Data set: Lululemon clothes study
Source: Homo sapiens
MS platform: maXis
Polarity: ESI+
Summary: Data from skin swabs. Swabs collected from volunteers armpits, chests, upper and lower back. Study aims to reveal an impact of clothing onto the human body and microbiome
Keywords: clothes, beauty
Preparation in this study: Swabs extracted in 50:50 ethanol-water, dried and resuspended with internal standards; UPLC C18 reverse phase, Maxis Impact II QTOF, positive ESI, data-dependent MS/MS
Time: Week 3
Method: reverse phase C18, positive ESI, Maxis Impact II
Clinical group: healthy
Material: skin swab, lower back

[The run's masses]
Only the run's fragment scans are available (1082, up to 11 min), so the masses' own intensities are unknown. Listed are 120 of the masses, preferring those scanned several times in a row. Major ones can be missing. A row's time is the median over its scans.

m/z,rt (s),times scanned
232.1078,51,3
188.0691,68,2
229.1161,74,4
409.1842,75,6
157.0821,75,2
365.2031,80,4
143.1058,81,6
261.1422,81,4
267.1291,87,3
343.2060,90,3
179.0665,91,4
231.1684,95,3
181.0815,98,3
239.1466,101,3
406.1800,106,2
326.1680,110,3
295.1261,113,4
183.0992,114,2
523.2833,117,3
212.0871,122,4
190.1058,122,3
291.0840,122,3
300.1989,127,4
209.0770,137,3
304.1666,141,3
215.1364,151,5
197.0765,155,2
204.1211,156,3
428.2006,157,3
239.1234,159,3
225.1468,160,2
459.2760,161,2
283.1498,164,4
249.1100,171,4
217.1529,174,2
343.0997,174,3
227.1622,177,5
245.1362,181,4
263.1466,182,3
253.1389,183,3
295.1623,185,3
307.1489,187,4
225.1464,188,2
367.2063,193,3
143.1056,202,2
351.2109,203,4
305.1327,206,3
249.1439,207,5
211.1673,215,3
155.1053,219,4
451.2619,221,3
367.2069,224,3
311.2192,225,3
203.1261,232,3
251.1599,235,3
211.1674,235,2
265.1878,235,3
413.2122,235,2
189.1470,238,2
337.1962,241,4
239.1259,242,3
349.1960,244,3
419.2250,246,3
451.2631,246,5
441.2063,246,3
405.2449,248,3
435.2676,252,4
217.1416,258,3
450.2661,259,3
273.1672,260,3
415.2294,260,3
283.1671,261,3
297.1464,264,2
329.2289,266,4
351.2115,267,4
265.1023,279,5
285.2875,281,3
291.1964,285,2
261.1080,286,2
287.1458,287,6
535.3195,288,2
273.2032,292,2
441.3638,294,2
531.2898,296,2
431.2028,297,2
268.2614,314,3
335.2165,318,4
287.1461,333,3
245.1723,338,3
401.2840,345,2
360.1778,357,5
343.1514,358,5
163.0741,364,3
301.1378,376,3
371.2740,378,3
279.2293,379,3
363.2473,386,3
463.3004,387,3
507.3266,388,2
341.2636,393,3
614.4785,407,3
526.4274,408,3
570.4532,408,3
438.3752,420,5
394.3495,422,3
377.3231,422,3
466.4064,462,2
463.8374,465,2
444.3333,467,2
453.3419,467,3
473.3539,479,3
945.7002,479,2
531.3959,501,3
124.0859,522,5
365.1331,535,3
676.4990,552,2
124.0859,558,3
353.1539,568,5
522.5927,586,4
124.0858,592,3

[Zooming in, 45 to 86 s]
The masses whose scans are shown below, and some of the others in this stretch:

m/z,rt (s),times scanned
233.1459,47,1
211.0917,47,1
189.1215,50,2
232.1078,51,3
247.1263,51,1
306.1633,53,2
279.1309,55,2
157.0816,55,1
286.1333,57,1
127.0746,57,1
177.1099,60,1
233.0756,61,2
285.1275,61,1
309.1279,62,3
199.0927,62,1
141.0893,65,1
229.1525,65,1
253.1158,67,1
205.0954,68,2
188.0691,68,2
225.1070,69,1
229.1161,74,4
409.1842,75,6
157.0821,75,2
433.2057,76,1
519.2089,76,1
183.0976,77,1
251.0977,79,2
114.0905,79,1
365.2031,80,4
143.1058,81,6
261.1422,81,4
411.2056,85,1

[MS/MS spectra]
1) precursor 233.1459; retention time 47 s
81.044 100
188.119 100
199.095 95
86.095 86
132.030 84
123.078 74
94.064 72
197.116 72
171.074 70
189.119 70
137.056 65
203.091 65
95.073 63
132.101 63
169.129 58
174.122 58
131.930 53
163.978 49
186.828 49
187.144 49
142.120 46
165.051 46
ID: Losses from the precursor: CH2O2 + H2O to 169.129. By mass alone: 174.122 C7H16N3O2+, 86.095 C5H12N+.

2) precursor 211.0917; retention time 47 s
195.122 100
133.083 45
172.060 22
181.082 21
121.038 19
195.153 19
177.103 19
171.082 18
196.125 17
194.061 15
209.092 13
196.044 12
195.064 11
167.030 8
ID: Ion formula probably C9H16NaO4+. This ion alone may not settle the call. Some main peaks are unassigned, so the spectrum may be mixed.

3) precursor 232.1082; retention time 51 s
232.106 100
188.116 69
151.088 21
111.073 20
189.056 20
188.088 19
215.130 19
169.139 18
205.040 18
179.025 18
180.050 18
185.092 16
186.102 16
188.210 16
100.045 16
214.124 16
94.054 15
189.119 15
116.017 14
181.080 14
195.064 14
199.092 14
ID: Assigned ions: 188.116 C11H14N3+, 186.102 C11H12N3+, 151.088 C8H11N2O+. Ion formula probably C12H14N3O2+. Some main peaks are unassigned, so the spectrum may be mixed.

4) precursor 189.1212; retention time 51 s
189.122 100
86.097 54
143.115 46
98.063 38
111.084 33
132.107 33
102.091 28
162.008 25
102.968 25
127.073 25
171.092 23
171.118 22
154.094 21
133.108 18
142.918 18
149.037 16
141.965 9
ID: Composition C8H17N2O3+; not identified further. A better scan would help confirm this. Some main peaks are unassigned, so the spectrum may be mixed.

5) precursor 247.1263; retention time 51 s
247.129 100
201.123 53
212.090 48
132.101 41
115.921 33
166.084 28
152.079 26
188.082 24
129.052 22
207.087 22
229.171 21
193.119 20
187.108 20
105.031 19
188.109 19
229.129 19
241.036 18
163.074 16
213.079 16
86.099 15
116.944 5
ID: Likely formula C10H18N2O5 ([M+H]+, ion C10H19N2O5+). A better scan would help confirm this. Estimated probability 0.74.
Ranked candidates for C10H18N2O5 [M+H]+:
  0.29 aspartylleucine, CC(C)CC(NC(=O)C(N)CC(=O)O)C(=O)O
  0.14 Asp-Ile, CCC(C)C(NC(=O)C(N)CC(=O)O)C(=O)O
  0.04 2-[(2-amino-3-carboxypropanoyl)amino]hexanoic acid, CCCCC(NC(=O)C(N)CC(=O)O)C(=O)O
  0.03 COC(=O)C(NC(=O)C(N)CC(=O)O)C(C)C
  0.50 not listed

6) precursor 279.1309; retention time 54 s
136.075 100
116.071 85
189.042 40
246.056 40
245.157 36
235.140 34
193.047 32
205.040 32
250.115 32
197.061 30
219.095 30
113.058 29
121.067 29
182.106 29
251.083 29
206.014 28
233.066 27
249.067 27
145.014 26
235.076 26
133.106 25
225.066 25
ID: Ion formula probably C14H19N2O4+. A better scan would help confirm this.

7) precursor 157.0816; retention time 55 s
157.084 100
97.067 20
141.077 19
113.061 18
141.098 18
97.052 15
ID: Ion formula probably C6H14NaO3+. A better scan would help confirm this.

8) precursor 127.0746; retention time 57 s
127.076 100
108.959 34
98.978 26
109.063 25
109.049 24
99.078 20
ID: Ion formula probably C7H11O2+. A better scan would help confirm this.

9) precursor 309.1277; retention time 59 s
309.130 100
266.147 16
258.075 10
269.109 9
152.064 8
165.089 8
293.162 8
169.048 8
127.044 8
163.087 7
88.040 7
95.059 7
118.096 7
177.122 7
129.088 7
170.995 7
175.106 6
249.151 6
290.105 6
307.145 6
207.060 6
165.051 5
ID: Ion formula probably C14H22NaO6+. This ion alone may not settle the call.

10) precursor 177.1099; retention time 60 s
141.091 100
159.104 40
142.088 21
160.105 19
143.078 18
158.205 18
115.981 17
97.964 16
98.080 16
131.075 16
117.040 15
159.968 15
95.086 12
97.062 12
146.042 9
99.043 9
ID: Ion formula probably C8H17O4+. A better scan would help confirm this. Some main peaks are unassigned, so the spectrum may be mixed.

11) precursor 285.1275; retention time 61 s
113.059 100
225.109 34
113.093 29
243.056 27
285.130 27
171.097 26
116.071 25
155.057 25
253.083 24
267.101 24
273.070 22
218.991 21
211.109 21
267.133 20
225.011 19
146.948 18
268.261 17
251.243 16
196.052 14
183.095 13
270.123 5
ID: Losses from the precursor: C2H4O2 to 225.109. By mass alone: 116.071 C5H10NO2+.

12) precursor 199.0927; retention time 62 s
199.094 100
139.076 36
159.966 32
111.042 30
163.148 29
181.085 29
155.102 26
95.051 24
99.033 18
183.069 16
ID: Ion formula probably C8H16NaO4+. This ion alone may not settle the call.

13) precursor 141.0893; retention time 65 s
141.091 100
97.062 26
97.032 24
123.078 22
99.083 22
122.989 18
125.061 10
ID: Ion formula probably C8H13O2+. A better scan would help confirm this.

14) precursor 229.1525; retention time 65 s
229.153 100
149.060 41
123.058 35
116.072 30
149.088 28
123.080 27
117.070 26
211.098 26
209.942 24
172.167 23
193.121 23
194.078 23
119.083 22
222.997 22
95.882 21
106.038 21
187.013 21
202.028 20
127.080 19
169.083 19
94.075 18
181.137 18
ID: Ion formula probably C11H21N2O3+. A better scan would help confirm this. Some main peaks are unassigned, so the spectrum may be mixed.

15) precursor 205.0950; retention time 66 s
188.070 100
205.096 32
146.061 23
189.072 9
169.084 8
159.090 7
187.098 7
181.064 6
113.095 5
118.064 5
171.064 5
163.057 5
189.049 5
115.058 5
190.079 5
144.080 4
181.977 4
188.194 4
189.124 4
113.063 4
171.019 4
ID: Assigned ions: 188.070 C11H10NO2+, 146.061 C9H8NO+. Likely formula C11H12N2O2 ([M+H]+, ion C11H13N2O2+). Estimated probability 0.71.
Ranked candidates for C11H12N2O2 [M+H]+:
  0.26 Tryptophan, NC(Cc1c[nH]c2ccccc12)C(=O)O
  0.74 not listed

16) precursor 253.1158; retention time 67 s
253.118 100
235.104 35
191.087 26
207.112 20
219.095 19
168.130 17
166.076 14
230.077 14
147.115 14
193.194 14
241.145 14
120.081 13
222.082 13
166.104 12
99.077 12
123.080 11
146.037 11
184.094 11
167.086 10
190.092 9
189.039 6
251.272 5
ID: Losses from the precursor: H2O to 235.104, CH2O2 to 207.112.

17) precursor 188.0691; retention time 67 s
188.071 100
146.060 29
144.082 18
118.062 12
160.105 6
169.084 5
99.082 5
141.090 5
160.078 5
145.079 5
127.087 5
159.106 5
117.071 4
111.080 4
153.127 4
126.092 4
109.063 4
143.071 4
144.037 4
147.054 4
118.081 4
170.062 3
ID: Comes out with scan 15, and the two masses fit one molecule, C11H12N2O2, as [M+H]+ there and [M+H-NH3]+ here. That would make the ion C11H10NO2+.

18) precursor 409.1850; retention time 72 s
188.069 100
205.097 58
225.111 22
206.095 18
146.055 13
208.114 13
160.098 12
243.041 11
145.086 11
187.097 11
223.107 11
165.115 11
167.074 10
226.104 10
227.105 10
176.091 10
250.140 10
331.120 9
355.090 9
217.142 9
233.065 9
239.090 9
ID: Ion formula probably C22H25N4O4+. A better scan would help confirm this. Estimated probability 0.79.

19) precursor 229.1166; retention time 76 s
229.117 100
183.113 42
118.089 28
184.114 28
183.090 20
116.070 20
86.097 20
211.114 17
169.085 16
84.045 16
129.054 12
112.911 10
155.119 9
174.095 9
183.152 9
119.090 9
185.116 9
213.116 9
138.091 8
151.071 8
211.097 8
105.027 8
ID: Assigned product ions: 183.113 C9H15N2O2+, 169.085 C9H13O3+, 116.070 C5H10NO2+, 86.097 C5H12N+. Ion formula probably C10H17N2O4+.

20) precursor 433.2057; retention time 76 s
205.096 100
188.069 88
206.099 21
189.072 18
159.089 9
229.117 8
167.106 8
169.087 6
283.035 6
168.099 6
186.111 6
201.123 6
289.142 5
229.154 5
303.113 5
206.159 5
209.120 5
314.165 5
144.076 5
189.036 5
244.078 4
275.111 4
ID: Likely formula C21H28N4O6 ([M+H]+, ion C21H29N4O6+). A better scan would help confirm this. Estimated probability 0.86.

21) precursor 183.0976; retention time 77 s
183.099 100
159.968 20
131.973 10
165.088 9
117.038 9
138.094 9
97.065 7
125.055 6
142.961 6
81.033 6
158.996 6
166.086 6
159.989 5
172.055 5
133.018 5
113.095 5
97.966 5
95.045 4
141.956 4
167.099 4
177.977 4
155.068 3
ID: Likely inorganic or metal-containing ion. A better scan would help confirm this. Estimated probability 0.78.

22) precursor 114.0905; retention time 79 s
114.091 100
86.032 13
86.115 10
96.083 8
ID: Composition C6H12NO+; not identified further. A better scan would help confirm this.

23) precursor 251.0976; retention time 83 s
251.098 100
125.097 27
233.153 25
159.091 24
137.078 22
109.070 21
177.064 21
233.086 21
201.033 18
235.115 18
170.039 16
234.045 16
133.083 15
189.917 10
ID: Ion formula probably C10H16N2NaO4+. This ion alone may not settle the call.

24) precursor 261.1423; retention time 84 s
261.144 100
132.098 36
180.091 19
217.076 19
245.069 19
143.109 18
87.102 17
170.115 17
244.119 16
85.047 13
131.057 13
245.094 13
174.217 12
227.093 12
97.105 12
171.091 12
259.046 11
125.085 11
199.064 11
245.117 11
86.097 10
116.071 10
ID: Composition C11H21N2O5+; not identified further. A better scan would help confirm this.

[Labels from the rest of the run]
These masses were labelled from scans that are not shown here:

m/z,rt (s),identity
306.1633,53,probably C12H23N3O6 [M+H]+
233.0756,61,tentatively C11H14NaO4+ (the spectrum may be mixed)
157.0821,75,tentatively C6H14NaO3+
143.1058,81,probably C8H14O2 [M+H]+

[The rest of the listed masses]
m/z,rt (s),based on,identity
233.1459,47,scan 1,unknown
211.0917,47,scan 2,tentatively C9H16NaO4+ (the spectrum may be mixed)
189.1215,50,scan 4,probably C8H17N2O3+ (the spectrum may be mixed)
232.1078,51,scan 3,tentatively C12H14N3O2+ (the spectrum may be mixed)
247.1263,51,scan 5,probably C10H18N2O5 [M+H]+
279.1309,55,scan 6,tentatively C14H19N2O4+
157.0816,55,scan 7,tentatively C6H14NaO3+
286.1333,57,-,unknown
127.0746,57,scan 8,tentatively C7H11O2+
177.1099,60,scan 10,tentatively C8H17O4+ (the spectrum may be mixed)
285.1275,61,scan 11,unknown
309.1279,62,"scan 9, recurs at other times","tentatively C14H22NaO6+ (perhaps background, or a peak's tail)"
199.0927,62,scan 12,tentatively C8H16NaO4+
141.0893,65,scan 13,tentatively C8H13O2+
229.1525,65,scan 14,tentatively C11H21N2O3+ (the spectrum may be mixed)
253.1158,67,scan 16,unknown
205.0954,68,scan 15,probably C11H12N2O2 [M+H]+
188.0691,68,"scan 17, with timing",probably [M+H-NH3]+ of the molecule that gives 205.0954 (C11H12N2O2)
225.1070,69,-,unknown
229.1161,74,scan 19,tentatively C10H17N2O4+
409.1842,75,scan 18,tentatively C22H25N4O4+
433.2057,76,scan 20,probably C21H28N4O6 [M+H]+
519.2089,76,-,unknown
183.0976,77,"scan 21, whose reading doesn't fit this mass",unknown
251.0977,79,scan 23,tentatively C10H16N2NaO4+
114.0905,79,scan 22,probably C6H12NO+
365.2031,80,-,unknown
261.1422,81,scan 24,probably C11H21N2O5+
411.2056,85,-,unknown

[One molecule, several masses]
- At 68 s, 2 masses probably come from one molecule, C11H12N2O2: 205.0954 [M+H]+ and 188.0691 [M+H-NH3]+.